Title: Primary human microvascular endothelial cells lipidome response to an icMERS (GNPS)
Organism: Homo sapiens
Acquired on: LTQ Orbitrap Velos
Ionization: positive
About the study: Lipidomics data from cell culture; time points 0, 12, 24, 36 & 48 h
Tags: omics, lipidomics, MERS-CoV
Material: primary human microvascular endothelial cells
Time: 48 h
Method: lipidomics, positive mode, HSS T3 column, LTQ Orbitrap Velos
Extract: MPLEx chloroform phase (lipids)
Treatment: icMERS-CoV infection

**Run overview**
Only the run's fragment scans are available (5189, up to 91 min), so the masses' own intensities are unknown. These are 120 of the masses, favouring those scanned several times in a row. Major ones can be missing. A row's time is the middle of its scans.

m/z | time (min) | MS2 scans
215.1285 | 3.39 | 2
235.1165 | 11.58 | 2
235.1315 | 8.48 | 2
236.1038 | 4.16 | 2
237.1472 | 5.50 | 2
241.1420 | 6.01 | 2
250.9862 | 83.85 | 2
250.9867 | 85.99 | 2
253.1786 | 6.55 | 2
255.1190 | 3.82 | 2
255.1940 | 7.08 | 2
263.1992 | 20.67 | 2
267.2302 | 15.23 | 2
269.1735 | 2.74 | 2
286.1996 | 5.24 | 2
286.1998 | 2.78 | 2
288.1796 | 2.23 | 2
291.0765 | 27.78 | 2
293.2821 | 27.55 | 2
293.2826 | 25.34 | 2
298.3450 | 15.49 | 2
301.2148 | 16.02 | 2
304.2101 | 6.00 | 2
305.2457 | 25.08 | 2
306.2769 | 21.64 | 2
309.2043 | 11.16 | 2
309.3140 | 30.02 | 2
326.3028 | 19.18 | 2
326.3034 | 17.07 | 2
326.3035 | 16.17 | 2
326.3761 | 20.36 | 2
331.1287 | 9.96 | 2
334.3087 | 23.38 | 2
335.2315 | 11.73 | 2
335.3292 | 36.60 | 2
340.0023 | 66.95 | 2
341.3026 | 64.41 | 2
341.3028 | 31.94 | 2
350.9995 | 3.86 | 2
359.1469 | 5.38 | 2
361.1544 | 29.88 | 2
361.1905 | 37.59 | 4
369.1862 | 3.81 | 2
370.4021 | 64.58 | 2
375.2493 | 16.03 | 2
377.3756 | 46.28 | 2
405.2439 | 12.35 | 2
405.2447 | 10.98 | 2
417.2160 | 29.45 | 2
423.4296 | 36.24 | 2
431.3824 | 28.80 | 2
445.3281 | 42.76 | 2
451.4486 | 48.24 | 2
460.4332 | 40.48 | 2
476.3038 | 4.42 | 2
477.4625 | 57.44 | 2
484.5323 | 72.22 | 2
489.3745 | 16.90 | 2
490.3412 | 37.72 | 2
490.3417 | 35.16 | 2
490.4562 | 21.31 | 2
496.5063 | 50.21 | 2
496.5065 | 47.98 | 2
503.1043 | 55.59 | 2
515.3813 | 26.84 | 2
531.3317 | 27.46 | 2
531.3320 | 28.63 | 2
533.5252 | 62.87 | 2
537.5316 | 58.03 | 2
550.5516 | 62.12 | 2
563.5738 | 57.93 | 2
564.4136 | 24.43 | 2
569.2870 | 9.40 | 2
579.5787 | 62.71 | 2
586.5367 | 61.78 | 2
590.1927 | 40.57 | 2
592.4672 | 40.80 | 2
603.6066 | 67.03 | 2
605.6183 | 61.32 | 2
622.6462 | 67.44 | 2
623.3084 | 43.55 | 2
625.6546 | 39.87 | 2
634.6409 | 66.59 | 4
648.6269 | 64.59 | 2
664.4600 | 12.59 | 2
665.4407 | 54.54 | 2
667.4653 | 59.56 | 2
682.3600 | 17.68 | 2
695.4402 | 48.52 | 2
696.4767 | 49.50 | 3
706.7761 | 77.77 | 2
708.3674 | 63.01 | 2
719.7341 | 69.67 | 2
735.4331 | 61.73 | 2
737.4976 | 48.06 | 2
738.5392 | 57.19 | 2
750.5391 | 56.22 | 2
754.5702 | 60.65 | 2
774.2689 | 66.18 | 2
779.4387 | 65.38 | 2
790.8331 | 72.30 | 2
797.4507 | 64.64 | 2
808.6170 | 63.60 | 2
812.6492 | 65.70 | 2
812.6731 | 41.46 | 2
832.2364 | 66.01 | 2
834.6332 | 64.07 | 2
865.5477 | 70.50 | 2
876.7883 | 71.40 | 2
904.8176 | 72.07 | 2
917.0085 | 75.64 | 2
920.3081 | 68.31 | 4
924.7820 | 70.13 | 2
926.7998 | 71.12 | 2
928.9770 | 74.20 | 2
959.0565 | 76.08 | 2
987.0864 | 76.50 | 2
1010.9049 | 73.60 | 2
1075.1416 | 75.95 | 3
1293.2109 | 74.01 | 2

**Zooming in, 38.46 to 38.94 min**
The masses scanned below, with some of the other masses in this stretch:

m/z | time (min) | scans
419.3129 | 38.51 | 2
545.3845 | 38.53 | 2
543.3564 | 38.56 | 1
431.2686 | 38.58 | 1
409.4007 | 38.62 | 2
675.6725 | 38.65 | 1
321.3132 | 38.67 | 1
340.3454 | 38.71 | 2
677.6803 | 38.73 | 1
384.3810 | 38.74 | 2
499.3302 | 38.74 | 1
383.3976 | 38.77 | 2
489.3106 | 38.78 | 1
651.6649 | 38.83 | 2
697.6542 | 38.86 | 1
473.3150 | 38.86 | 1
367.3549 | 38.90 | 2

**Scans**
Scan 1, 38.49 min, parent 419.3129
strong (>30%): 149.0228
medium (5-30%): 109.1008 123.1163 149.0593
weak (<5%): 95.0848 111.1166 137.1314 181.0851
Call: [M+H]+ of C26H42O4; a weak lead is Diisononyl phthalate, CC(C)CCCCCCOC(=O)c1ccccc1C(=O)OCCCCCCC(C)C or something close to it. Confidence 0.59. Likely class: Benzene and substituted derivatives.
Fragment ions:
- 95.0848 = C7H11+
- 109.1008 = C8H13+
- 123.1163 = C9H15+
- 149.0228 = C8H5O3+
- 149.0593 = C9H9O2+

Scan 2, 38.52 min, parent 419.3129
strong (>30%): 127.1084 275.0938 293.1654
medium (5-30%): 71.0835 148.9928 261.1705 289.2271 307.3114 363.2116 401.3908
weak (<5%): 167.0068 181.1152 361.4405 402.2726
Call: Composition C26H43O4+; not identified further. A better scan would help confirm this. Much of the strong signal is not assigned to this ion.

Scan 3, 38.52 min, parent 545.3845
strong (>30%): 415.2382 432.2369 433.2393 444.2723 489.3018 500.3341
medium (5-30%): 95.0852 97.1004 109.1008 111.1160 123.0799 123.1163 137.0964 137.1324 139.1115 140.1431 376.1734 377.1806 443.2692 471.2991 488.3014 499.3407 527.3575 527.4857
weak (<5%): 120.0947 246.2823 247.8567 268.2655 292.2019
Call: Fragments with one fitting formula: 140.1431 C9H18N+, 139.1115 C9H15O+, 137.1324 C10H17+, 123.1163 C9H15+, 123.0799 C8H11O+, 111.1160 C8H15+, 109.1008 C8H13+, 97.1004 C7H13+, 95.0852 C7H11+.

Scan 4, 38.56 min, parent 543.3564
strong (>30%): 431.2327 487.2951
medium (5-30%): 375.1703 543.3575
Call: Ion C33H52O4P+, likely [M+H]+ of C33H51O4P; structure open. Confidence 0.91.
Candidates for C33H51O4P [M+H]+, with the chance of each:
- CCC(C)OP1(=O)Oc2c(cc(C(C)(C)C)cc2C(C)(C)C)Cc2cc(C(C)(C)C)cc(C(C)(C)C)c2O1, p=0.14
- other, p=0.86
Fragment ions:
- 375.1703 = C21H28O4P+
- 431.2327 = C25H36O4P+
- 487.2951 = C29H44O4P+
- 543.3575 = precursor

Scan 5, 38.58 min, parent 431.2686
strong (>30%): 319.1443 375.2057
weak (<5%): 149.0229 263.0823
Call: Neutral losses: C4H8 to 375.2057. Ranked ion formulas (unconfirmed): C26H40O3P+, score 0.55. Under C26H40O3P+: fragment formulas: 375.2057 C22H32O3P+, 319.1443 C18H24O3P+.

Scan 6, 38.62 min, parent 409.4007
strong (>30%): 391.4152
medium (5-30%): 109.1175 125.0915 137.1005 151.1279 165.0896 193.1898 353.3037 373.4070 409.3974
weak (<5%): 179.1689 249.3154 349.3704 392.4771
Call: Composition C27H53O2+; not identified further. A better scan would help confirm this. Much of the strong signal is not assigned to this ion.

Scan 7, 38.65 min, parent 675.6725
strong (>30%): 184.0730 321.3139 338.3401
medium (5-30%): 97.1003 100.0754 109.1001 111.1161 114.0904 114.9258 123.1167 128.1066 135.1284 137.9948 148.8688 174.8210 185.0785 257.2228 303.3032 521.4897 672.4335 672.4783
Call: The ion at 338.3401 would be the monomer if this is a proton-bound dimer. Fragments with one fitting formula: 128.1066 C7H14NO+, 123.1167 C9H15+, 111.1161 C8H15+, 109.1001 C8H13+, 100.0754 C5H10NO+, 97.1003 C7H13+.

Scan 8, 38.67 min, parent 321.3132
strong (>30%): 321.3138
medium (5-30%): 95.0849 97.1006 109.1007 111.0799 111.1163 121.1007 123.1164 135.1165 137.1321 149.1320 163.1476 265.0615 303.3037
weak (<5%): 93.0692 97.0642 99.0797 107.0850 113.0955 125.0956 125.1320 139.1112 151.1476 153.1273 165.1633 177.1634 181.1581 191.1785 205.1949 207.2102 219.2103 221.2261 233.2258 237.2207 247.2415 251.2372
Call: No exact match. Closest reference: Lactobacillic acid, CCCCCCC1CC1CCCCCCCCCC(=O)O ([M+H-H2O]+ 279.2682), shifted by +42.0470 (+C3H6). Ion formula C22H41O+.
Fragment ions:
- 93.0692 = C7H9+
- 95.0849 = C7H11+
- 97.0642 = C6H9O+
- 97.1006 = C7H13+
- 99.0797 = C6H11O+
- 107.0850 = C8H11+
- 109.1007 = C8H13+
- 111.0799 = C7H11O+
- 111.1163 = C8H15+
- 113.0955 = C7H13O+
- 121.1007 = C9H13+
- 123.1164 = C9H15+
- 125.0956 = C8H13O+
- 125.1320 = C9H17+
- 135.1165 = C10H15+
- 137.1321 = C10H17+
- 139.1112 = C9H15O+
- 149.1320 = C11H17+
- 151.1476 = C11H19+
- 153.1273 = C10H17O+
- 163.1476 = C12H19+
- 165.1633 = C12H21+
- 177.1634 = C13H21+
- 181.1581 = C12H21O+
- 191.1785 = C14H23+
- 205.1949 = C15H25+
- 207.2102 = C15H27+
- 219.2103 = C16H27+
- 221.2261 = C16H29+
- 233.2258 = C17H29+
- 237.2207 = C16H29O+
- 247.2415 = C18H31+
- 303.3037 = C22H39+
- 321.3138 = precursor

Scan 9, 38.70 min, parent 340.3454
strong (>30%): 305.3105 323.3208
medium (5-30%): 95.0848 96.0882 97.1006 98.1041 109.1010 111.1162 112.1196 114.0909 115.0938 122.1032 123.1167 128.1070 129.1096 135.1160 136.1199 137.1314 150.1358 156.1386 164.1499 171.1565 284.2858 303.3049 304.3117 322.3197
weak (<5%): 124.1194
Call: Best ion formula, uncertain: C22H44NO+. The selected precursor is its M+2 isotope peak.

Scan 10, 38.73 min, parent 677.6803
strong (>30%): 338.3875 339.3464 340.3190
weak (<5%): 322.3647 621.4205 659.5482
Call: Best ion formula, uncertain: C44H87N2O2+. The selected precursor is its M+2 isotope peak. Confidence 0.51.

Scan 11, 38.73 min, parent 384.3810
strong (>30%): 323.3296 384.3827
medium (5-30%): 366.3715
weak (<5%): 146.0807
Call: Ion C24H50NO2+, likely [M+H]+ of C24H49NO2; structure open. Confidence 0.81.
Candidates for C24H49NO2 [M+H]+, with the chance of each:
- NAE 22:0, CCCCCCCCCCCCCCCCCCCCCC(=O)NCCO, p=0.29
- other, p=0.71
Fragment ions:
- 323.3296 = C22H43O+
- 366.3715 = C24H48NO+
- 384.3827 = precursor

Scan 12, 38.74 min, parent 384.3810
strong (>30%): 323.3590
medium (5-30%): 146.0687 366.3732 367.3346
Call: Best ion formula, uncertain: C24H50NO2+. This ion alone may not settle the call. Much of the strong signal is not assigned to this ion.

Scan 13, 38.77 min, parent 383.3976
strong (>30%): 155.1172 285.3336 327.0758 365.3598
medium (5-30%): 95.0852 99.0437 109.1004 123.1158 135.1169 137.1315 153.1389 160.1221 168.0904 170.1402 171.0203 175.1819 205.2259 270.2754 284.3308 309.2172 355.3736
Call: Fragments with one fitting formula: 155.1172 C8H15N2O+, 137.1315 C10H17+, 135.1169 C10H15+, 123.1158 C9H15+, 109.1004 C8H13+, 99.0437 C5H7O2+, 95.0852 C7H11+.

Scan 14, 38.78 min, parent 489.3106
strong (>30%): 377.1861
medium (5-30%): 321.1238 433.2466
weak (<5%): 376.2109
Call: Ion C29H46O4P+, likely [M+H]+ of C29H45O4P; structure open. Confidence 0.92.
Candidates for C29H45O4P [M+H]+, with the chance of each:
- bis(2,4-ditert-butylphenyl) methyl phosphate, COP(=O)(Oc1ccc(C(C)(C)C)cc1C(C)(C)C)Oc1ccc(C(C)(C)C)cc1C(C)(C)C, p=0.37
- other, p=0.63
Fragment ions:
- 321.1238 = C17H22O4P+
- 377.1861 = C21H30O4P+
- 433.2466 = C25H38O4P+

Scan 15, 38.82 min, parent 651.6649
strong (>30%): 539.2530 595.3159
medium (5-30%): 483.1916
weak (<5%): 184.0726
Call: Best ion formula, uncertain: C42H85N2O2+. The selected precursor is its M+2 isotope peak.

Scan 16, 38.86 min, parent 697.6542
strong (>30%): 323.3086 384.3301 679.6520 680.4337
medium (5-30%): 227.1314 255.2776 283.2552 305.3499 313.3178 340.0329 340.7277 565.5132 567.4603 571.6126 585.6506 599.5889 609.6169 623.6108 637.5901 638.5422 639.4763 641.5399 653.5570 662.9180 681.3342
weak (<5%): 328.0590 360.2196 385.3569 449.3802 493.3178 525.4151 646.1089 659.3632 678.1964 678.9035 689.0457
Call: Best ion formula, uncertain: C44H86N2NaO2+. This ion alone may not settle the call. Much of the strong signal is not assigned to this ion.

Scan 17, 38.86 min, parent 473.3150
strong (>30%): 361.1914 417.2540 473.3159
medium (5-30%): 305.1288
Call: Ion C29H46O3P+, likely [M+H]+ of C29H45O3P; structure open. Confidence 0.70. Likely class: Benzene and substituted derivatives.
Fragment ions:
- 305.1288 = C17H22O3P+
- 361.1914 = C21H30O3P+
- 417.2540 = C25H38O3P+
- 473.3159 = precursor

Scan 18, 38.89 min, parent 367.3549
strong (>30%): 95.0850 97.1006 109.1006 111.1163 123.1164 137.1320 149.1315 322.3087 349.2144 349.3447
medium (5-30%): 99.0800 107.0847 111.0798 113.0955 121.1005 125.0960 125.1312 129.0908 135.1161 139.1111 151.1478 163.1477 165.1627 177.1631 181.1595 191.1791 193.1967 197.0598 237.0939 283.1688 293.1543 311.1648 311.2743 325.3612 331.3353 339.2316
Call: Ion C24H47O2+, likely [M+H]+ of C24H46O2; structure open. Confidence 0.92.
Fragment ions:
- 95.0850 = C7H11+
- 97.1006 = C7H13+
- 99.0800 = C6H11O+
- 107.0847 = C8H11+
- 109.1006 = C8H13+
- 111.0798 = C7H11O+
- 111.1163 = C8H15+
- 113.0955 = C7H13O+
- 121.1005 = C9H13+
- 123.1164 = C9H15+
- 125.0960 = C8H13O+
- 125.1312 = C9H17+
- 129.0908 = C7H13O2+
- 135.1161 = C10H15+
- 137.1320 = C10H17+
- 139.1111 = C9H15O+
- 149.1315 = C11H17+
- 151.1478 = C11H19+
- 163.1477 = C12H19+
- 165.1627 = C12H21+
- 177.1631 = C13H21+
- 191.1791 = C14H23+
- 331.3353 = C24H43+
- 349.3447 = C24H45O+

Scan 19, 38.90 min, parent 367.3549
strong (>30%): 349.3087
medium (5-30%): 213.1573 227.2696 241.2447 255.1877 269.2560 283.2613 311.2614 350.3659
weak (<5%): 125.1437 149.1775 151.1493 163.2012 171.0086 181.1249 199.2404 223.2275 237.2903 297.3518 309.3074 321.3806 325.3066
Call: Best ion formula, uncertain: C24H47O2+. Much of the strong signal is not assigned to this ion.

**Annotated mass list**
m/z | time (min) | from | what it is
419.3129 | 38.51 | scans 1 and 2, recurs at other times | tentatively Diisononyl phthalate or an isomer, C26H42O4 [M+H]+, usually a lab contaminant (perhaps background, or a peak's tail)
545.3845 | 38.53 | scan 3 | unassigned
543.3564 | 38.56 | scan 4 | probably C33H51O4P [M+H]+
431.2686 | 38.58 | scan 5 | unassigned
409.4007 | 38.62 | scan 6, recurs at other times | probably C27H53O2+ (the spectrum may be mixed) (perhaps background, or a peak's tail)
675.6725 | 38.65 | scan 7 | unassigned
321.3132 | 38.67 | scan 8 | C22H41O+
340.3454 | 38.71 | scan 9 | perhaps an isotope peak of C22H44NO+
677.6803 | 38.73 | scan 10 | perhaps an isotope peak of C44H87N2O2+
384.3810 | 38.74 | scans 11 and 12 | probably C24H49NO2 [M+H]+
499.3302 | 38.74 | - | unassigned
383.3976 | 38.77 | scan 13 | unassigned
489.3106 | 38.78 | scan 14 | probably C29H45O4P [M+H]+
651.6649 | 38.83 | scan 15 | perhaps an isotope peak of C42H85N2O2+
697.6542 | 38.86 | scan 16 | tentatively C44H86N2NaO2+ (the spectrum may be mixed)
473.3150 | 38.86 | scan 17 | probably C29H45O3P [M+H]+
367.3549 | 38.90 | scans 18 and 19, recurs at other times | probably C24H46O2 [M+H]+ (perhaps background, or a peak's tail)